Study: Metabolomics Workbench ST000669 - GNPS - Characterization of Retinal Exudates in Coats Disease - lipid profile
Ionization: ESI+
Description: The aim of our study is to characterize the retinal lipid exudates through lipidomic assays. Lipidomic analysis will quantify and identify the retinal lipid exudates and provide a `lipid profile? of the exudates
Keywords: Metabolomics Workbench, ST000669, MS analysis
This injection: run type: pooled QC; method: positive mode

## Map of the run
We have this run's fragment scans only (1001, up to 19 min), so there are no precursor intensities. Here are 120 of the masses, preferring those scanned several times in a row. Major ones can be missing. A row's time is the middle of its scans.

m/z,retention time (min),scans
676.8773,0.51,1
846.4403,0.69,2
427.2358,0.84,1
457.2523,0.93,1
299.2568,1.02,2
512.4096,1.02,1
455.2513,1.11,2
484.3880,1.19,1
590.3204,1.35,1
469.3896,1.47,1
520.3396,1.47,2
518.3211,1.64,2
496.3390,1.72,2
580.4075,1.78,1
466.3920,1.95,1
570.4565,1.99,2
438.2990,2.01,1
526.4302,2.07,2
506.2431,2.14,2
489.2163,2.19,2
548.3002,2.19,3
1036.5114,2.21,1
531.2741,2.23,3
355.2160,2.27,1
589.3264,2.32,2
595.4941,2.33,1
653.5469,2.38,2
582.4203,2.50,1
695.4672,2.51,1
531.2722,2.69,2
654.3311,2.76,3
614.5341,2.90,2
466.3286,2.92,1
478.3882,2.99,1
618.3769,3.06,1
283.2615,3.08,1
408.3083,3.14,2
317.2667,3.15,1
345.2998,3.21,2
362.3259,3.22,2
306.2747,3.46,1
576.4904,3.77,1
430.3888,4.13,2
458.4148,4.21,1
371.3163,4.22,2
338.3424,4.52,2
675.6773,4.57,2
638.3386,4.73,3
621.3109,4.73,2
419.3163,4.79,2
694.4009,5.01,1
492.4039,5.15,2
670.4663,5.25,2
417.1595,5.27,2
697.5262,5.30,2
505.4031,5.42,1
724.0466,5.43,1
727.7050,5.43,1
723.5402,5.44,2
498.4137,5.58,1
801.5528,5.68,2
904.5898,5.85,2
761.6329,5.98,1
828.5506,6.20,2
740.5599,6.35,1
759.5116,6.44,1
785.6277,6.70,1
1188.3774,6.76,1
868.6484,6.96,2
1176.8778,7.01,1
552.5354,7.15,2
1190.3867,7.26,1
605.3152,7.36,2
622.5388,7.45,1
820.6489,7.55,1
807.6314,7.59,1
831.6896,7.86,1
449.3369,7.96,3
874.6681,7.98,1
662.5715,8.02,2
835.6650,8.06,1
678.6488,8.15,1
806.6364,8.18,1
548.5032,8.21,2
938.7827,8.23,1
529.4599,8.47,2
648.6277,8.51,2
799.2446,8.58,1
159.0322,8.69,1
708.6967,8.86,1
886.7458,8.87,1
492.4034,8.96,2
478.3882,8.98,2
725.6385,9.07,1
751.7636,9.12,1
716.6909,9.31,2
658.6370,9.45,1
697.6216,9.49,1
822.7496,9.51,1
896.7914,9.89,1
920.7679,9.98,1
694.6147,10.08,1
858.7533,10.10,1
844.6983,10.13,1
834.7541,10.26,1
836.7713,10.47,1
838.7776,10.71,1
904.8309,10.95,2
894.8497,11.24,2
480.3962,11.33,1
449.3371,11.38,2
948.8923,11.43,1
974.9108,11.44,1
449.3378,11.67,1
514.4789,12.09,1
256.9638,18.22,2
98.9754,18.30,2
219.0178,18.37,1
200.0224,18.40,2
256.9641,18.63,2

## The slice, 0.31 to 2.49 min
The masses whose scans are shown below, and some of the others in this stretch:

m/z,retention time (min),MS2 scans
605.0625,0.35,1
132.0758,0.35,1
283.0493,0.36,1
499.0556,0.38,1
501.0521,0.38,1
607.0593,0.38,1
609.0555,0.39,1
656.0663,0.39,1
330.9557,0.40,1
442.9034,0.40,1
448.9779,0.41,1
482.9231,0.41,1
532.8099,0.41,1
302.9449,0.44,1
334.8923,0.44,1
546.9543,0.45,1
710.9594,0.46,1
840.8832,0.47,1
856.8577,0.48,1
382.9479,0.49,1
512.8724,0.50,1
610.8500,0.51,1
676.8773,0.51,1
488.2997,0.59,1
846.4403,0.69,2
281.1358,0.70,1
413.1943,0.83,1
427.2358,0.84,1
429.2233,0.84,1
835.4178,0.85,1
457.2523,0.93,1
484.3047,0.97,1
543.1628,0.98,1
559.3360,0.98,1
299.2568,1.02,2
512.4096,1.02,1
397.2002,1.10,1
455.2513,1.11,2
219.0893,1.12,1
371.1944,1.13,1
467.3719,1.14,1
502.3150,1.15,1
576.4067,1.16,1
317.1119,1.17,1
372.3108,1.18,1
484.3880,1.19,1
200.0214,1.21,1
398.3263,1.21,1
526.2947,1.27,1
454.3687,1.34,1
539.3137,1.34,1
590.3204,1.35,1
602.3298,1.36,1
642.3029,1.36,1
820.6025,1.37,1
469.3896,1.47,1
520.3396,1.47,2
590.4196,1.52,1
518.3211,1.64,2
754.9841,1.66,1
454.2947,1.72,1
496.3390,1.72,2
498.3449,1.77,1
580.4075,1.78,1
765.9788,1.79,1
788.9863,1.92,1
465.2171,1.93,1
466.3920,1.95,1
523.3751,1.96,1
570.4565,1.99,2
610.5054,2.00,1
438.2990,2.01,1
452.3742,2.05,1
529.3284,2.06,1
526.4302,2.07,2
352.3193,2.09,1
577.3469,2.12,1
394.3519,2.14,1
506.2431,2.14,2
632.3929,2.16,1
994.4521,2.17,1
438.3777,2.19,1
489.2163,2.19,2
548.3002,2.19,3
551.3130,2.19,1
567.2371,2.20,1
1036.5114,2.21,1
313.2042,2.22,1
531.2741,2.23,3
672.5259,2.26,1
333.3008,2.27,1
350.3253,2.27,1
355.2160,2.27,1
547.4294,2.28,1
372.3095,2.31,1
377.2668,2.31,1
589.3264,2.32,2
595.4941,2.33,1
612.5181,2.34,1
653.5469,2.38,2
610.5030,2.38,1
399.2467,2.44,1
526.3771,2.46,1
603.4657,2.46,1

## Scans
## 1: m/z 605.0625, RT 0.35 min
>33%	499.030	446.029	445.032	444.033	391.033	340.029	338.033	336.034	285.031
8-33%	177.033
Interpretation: Reads as inorganic or metal-containing ion. A better scan would help confirm this. Confidence 0.78.

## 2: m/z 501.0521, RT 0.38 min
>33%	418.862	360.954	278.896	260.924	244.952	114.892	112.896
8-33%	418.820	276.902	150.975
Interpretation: Reads as inorganic or metal-containing ion. A better scan would help confirm this. Confidence 0.78.

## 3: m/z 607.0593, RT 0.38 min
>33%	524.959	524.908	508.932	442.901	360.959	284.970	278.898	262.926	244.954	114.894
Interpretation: Reads as inorganic or metal-containing ion. Confidence 0.80.

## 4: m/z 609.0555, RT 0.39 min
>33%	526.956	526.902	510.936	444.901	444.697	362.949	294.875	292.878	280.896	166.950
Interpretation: Reads as inorganic or metal-containing ion. Confidence 0.65.

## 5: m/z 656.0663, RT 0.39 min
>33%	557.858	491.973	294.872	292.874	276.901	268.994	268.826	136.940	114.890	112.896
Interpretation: Reads as inorganic or metal-containing ion. Confidence 0.65.

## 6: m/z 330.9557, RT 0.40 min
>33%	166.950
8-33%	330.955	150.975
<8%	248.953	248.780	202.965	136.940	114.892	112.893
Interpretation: Reads as inorganic or metal-containing ion. Confidence 0.80.

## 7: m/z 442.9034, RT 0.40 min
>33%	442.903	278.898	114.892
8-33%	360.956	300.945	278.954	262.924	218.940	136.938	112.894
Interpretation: Reads as inorganic or metal-containing ion. Confidence 0.80.

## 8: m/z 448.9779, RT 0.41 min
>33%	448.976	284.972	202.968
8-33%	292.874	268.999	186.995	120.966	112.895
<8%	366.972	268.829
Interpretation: Reads as inorganic or metal-containing ion. Confidence 0.80.

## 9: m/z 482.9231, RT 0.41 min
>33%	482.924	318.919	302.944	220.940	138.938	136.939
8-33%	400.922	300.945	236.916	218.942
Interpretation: Reads as inorganic or metal-containing ion. Confidence 0.80.

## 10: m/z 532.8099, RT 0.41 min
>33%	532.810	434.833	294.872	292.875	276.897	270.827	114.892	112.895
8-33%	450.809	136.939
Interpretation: Reads as inorganic or metal-containing ion. Confidence 0.80.

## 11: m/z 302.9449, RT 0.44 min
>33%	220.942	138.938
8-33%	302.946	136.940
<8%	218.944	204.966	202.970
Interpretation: Reads as inorganic or metal-containing ion. Confidence 0.80.

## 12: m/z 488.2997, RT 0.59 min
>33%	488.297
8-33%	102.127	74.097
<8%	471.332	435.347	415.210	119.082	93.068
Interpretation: Small ions: 102.127 C6H16N+, 74.097 C4H12N+. Formula: undetermined. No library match.

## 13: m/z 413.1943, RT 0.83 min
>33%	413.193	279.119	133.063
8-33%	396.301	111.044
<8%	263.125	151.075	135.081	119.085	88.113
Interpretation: Small ions: 135.081 C9H11O+, 119.085 C9H11+, 88.113 C5H14N+. Formula: undetermined. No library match.

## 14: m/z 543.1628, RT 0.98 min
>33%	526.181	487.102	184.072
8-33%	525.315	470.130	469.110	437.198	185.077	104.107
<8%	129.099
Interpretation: Neutral losses: C4H8 to 487.102. Small ions: 104.107 C5H14NO+. Formula: undetermined. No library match.

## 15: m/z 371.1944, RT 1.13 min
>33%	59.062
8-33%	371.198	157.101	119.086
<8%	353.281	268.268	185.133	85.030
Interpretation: Small ions: 157.101 C12H13+, 119.086 C9H11+. Formula: undetermined. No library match.

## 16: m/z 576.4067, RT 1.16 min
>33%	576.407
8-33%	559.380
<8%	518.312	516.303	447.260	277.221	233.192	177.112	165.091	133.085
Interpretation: The ion is C30H58NO9+. A better scan would help confirm this.

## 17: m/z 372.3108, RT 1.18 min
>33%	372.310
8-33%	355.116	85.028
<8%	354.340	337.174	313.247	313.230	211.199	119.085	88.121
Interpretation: Ion formula probably C21H42NO4+.

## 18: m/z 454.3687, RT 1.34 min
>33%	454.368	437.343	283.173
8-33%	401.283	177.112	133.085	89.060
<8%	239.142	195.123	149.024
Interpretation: Neutral losses: NH3 to 437.343. Small ions: 89.060 C4H9O2+. Possible markers: 89.060 (polyethylene glycol unit). Formula: undetermined. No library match.

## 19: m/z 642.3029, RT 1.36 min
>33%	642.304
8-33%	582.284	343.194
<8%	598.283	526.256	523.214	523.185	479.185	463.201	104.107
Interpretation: Neutral losses: C2H4O2 to 582.284. Small ions: 104.107 C5H14NO+. Possible markers: 104.107 (choline). Formula: undetermined. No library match.

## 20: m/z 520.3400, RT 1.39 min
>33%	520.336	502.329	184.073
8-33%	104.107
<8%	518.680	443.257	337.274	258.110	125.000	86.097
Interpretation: lysophosphatidylcholine; LPC 18:2; C26H50NO7P; [M+H]+. The chain is known only by its carbons and double bonds.
Peaks: m/z 86.097 C5H12N+; m/z 104.107 C5H14NO+; m/z 125.000 C2H6O4P+; m/z 184.073 C5H15NO4P+; m/z 258.110 C8H21NO6P+; m/z 337.274 C21H37O3+; m/z 502.329 C26H49NO6P+ (loss of H2O); m/z 520.336 precursor

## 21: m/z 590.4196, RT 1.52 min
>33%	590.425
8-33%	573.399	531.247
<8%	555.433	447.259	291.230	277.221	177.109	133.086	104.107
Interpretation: Small ions: 133.086 C6H13O3+, 104.107 C5H14NO+. Possible markers: 133.086 (polyethylene glycol unit). Formula: undetermined. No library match.

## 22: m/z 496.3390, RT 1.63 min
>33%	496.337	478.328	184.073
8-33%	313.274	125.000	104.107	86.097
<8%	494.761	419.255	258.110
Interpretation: Lipid: LPC 16:0 (C24H50NO7P, [M+H]+). The spectrum gives chain length, not branching or attachment site.
Peaks: m/z 104.107 C5H14NO+; m/z 125.000 C2H6O4P+; m/z 184.073 C5H15NO4P+; m/z 258.110 C8H21NO6P+; m/z 313.274 C19H37O3+; m/z 419.255 C21H40O6P+; m/z 478.328 C24H49NO6P+ (loss of H2O); m/z 496.337 precursor

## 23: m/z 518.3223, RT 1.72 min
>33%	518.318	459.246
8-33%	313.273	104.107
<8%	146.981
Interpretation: Appears at about the same time as scan 22, and together they fit one molecule, C24H50NO7P, as [M+H]+ there and [M+Na]+ here. [M+Na]+ of LPC 16:0, C24H50NO7P; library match, given at the level the spectrum supports.
Peaks: m/z 104.107 C5H14NO+; m/z 146.981 C2H5NaO4P+; m/z 313.273 C19H37O3+; m/z 459.246 C21H41NaO7P+ (loss of C3H9N); m/z 518.318 precursor

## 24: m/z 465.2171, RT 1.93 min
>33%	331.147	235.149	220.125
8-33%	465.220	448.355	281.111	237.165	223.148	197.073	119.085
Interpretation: Small ions: 119.085 C9H11+. Formula: undetermined. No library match.

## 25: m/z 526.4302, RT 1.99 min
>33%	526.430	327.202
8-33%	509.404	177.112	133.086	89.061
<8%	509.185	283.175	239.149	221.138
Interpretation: Ion C27H60NO8+, likely [M+NH4]+ of C27H56O8; structure open. Confidence 0.92.
Peaks: m/z 327.202 C14H31O8+; m/z 509.404 C27H57O8+ (loss of NH3); m/z 526.430 precursor

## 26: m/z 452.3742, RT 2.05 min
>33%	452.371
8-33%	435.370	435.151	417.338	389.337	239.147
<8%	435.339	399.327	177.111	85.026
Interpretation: Neutral losses: H2O + NH3 to 417.338. Formula: undetermined. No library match.

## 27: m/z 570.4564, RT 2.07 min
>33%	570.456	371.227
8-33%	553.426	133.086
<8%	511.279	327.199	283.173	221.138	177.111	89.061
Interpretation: Ion C29H64NO9+, likely [M+NH4]+ of C29H60O9; structure open. Confidence 0.96.
Peaks: m/z 133.086 C6H13O3+; m/z 221.138 C10H21O5+; m/z 327.199 C14H31O8+; m/z 371.227 C16H35O9+; m/z 570.456 precursor
Candidates for C29H60O9 [M+NH4]+, with the chance of each: CCCCCCCCCCCC(C)OCCOCCOCCOCCOCCOCCOCCOCCO (0.23); CCCCCCCCCCCCCOCCOCCOCCOCCOCCOCCOCCOCCO (0.06); CCCCCCC(CCCCCC)OCCOCCOCCOCCOCCOCCOCCOCCO (in silico) (0.03); other (0.68)

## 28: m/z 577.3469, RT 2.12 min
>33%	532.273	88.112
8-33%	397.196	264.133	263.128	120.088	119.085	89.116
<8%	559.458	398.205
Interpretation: Small ions: 119.085 C9H11+, 88.112 C5H14N+. Formula: undetermined. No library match.

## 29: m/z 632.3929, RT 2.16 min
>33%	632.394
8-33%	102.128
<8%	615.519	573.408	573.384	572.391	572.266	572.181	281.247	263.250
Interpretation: Small ions: 102.128 C6H16N+. Formula candidates: C39H54NO6+ 0.23. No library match.

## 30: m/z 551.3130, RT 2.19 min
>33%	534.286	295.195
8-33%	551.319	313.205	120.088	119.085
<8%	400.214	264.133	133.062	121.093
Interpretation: Neutral losses: NH3 to 534.286. Small ions: 119.085 C9H11+. Formula: undetermined. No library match.

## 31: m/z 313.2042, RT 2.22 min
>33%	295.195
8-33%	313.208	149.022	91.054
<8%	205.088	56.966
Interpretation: Neutral losses: H2O to 295.195. Small ions: 91.054 C7H7+. Formula candidates: C16H30N2O2P+ 0.31. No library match.

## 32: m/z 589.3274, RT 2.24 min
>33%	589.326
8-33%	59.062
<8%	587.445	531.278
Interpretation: Ion formula probably C35H45N2O6+. Another ion of the same compound would help confirm this.

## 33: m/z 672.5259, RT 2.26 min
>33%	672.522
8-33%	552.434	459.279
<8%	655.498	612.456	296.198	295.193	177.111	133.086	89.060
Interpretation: Ion formula probably C34H74NO11+. Confidence 0.86.
Peaks: m/z 89.060 C4H9O2+; m/z 133.086 C6H13O3+; m/z 177.111 C8H17O4+; m/z 295.193 C20H25NO+•; m/z 296.198 C17H28O4+•; m/z 459.279 C20H43O11+; m/z 655.498 C34H71O11+ (loss of NH3); m/z 672.522 precursor

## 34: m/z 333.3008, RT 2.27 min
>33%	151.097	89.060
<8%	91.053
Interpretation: Ion C19H41O4+, likely [M+H]+ of C19H40O4; structure open. Confidence 0.97. Likely class: Organooxygen compounds.
Peaks: m/z 91.053 C7H7+; m/z 151.097 C6H15O4+
Candidates for C19H40O4 [M+H]+, with the chance of each: 2-[2-(2-tridecoxyethoxy)ethoxy]ethanol, CCCCCCCCCCCCCOCCOCCOCCO (0.46); 2-[2-[2-(11-methyldodecoxy)ethoxy]ethoxy]ethanol, CC(C)CCCCCCCCCCOCCOCCOCCO (0.05); other (0.49)

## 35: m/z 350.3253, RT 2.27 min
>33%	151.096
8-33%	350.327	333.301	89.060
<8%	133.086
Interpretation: Comes out with scan 34, and the two masses fit one molecule, C19H40O4, as [M+H]+ there and [M+NH4]+ here. Tentatively 2-[2-(2-tridecoxyethoxy)ethoxy]ethanol, CCCCCCCCCCCCCOCCOCCOCCO or a related isomer (C19H40O4, [M+NH4]+). Confidence 0.51. Likely class: Organooxygen compounds.
Peaks: m/z 151.096 C6H15O4+; m/z 333.301 C19H41O4+ (loss of NH3); m/z 350.327 precursor

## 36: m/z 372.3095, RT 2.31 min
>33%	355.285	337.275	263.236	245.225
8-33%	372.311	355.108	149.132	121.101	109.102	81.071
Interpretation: The ion is C21H42NO4+. Confidence 1.00.
Peaks: m/z 81.071 C6H9+; m/z 109.102 C8H13+; m/z 121.101 C9H13+; m/z 149.132 C11H17+; m/z 245.225 C18H29+; m/z 263.236 C18H31O+; m/z 337.275 C21H37O3+ (loss of H2O + NH3); m/z 355.285 C21H39O4+ (loss of NH3); m/z 372.311 precursor

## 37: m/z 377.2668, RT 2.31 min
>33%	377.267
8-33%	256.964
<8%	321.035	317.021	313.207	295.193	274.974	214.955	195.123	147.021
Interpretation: Appears at about the same time as scan 34, and together they fit one molecule, C19H40O4, as [M+H]+ there and [M+2Na-H]+ here. From this scan alone: The ion is C21H38NaO4+. Another ion of the same compound would help confirm this.

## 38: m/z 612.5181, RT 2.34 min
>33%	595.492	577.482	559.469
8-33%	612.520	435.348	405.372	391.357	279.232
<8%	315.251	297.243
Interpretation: Ion C36H70NO6+, likely [M+NH4]+ of C36H66O6; structure open. Confidence 0.86.
Peaks: m/z 279.232 C18H31O2+; m/z 297.243 C18H33O3+; m/z 315.251 C18H35O4+; m/z 391.357 C26H47O2+; m/z 405.372 C27H49O2+; m/z 559.469 C36H63O4+ (loss of 2 H2O + NH3); m/z 577.482 C36H65O5+ (loss of H2O + NH3); m/z 595.492 C36H67O6+ (loss of NH3); m/z 612.520 precursor

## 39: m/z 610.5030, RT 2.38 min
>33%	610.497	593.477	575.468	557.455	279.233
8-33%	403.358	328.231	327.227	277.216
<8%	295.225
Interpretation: Ion C36H68NO6+, likely [M+NH4]+ of C36H64O6; structure open. Confidence 0.97.
Peaks: m/z 277.216 C18H29O2+; m/z 279.233 C18H31O2+; m/z 295.225 C18H31O3+; m/z 403.358 C27H47O2+; m/z 557.455 C36H61O4+ (loss of 2 H2O + NH3); m/z 575.468 C36H63O5+ (loss of H2O + NH3); m/z 593.477 C36H65O6+ (loss of NH3); m/z 610.497 precursor

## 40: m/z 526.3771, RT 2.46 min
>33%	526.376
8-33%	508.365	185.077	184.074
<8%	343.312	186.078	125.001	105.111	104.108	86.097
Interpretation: Ion formula probably C26H55NO7P+. The selected precursor is its M+2 isotope peak.

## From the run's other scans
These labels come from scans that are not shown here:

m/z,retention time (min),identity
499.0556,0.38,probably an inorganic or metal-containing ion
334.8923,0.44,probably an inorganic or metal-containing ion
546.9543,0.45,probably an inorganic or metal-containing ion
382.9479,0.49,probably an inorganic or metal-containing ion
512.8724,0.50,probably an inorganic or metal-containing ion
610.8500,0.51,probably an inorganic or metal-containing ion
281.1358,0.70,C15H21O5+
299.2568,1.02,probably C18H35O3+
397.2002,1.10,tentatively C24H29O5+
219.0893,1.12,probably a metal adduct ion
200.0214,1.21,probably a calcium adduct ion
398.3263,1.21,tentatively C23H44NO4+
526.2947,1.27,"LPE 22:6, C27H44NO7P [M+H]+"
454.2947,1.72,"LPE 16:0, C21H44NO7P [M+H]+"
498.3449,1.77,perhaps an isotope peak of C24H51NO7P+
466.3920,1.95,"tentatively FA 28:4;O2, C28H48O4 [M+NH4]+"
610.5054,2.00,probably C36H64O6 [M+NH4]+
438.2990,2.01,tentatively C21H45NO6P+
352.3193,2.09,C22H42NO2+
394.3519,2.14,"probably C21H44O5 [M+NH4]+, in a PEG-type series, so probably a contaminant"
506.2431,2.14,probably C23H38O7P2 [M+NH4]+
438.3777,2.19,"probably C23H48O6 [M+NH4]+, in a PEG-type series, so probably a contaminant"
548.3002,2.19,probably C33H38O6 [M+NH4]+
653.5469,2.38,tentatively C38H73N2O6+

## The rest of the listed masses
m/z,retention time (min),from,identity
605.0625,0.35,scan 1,probably an inorganic or metal-containing ion
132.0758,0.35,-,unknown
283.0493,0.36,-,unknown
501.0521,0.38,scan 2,probably an inorganic or metal-containing ion
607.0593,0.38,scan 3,probably an inorganic or metal-containing ion
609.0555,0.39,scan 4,probably an inorganic or metal-containing ion
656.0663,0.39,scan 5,probably an inorganic or metal-containing ion
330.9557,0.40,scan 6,probably an inorganic or metal-containing ion
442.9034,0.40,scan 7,probably an inorganic or metal-containing ion
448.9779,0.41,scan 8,probably an inorganic or metal-containing ion
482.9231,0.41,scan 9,probably an inorganic or metal-containing ion
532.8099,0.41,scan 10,probably an inorganic or metal-containing ion
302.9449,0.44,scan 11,probably an inorganic or metal-containing ion
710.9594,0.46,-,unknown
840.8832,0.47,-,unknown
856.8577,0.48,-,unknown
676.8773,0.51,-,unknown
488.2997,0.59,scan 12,unknown
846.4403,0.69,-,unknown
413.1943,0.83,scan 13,unknown
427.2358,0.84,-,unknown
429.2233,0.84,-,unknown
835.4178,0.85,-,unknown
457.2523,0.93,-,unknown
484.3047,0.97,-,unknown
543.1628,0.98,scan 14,unknown
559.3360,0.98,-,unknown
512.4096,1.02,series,"likely an ethoxylated polymer, one of a series with steps of C2H4O"
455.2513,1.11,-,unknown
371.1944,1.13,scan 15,unknown
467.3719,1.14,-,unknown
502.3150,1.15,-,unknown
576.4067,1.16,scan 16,probably C30H58NO9+
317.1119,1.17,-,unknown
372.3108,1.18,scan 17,tentatively C21H42NO4+
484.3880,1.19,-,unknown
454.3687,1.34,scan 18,unknown
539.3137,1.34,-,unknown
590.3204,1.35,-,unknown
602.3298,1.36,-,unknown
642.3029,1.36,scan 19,unknown
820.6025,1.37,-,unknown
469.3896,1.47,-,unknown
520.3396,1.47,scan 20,"LPC 18:2, C26H50NO7P [M+H]+"
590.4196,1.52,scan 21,unknown
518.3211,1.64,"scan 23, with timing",probably [M+Na]+ of the molecule that gives 496.3390 (LPC 16:0)
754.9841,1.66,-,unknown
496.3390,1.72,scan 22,"LPC 16:0, C24H50NO7P [M+H]+"
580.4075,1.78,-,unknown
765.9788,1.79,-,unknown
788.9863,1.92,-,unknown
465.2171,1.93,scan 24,unknown
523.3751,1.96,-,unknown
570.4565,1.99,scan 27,"probably C29H60O9 [M+NH4]+, in a PEG-type series, so probably a contaminant"
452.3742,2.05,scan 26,unknown
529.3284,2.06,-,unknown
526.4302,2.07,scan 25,"probably C27H56O8 [M+NH4]+, in a PEG-type series, so probably a contaminant"
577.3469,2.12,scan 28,unknown
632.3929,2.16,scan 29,unknown
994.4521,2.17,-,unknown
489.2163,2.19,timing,probably [M+H]+ of the molecule that gives 506.2431 (C23H38O7P2)
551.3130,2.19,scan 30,unknown
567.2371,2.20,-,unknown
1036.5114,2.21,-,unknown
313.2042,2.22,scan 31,unknown
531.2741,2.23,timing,probably [M+H]+ of the molecule that gives 548.3002 (C33H38O6)
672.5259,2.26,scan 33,tentatively C34H74NO11+
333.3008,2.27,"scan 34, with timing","probably [M+H]+ of the molecule that gives 350.3253 (tentatively 2-[2-(2-tridecoxyethoxy)ethoxy]ethanol or an isomer), usually a lab contaminant"
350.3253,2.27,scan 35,"tentatively 2-[2-(2-tridecoxyethoxy)ethoxy]ethanol or an isomer, C19H40O4 [M+NH4]+, usually a lab contaminant"
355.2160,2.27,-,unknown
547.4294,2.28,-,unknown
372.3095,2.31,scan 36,C21H42NO4+
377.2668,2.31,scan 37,probably C21H38NaO4+
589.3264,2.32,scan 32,tentatively C35H45N2O6+
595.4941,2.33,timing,probably [M+H]+ of the molecule that gives 612.5181 (C36H66O6)
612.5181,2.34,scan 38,probably C36H66O6 [M+NH4]+
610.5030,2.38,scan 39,probably C36H64O6 [M+NH4]+
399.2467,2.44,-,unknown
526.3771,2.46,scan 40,perhaps an isotope peak of C26H55NO7P+
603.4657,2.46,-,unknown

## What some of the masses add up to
- At 1.72 min, 2 masses probably come from one molecule, LPC 16:0 (C24H50NO7P): 496.3390 [M+H]+ and 518.3211 [M+Na]+.
- At 2.14 min, 2 masses probably come from one molecule, C23H38O7P2: 506.2431 [M+NH4]+ and 489.2163 [M+H]+.
- At 2.19 min, 2 masses probably come from one molecule, C33H38O6: 548.3002 [M+NH4]+ and 531.2741 [M+H]+.
- At 2.27 min, 2 masses probably come from one molecule, tentatively 2-[2-(2-tridecoxyethoxy)ethoxy]ethanol or an isomer (C19H40O4), usually a lab contaminant: 350.3253 [M+NH4]+ and 333.3008 [M+H]+.
- At 2.34 min, 2 masses probably come from one molecule, C36H66O6: 612.5181 [M+NH4]+ and 595.4941 [M+H]+.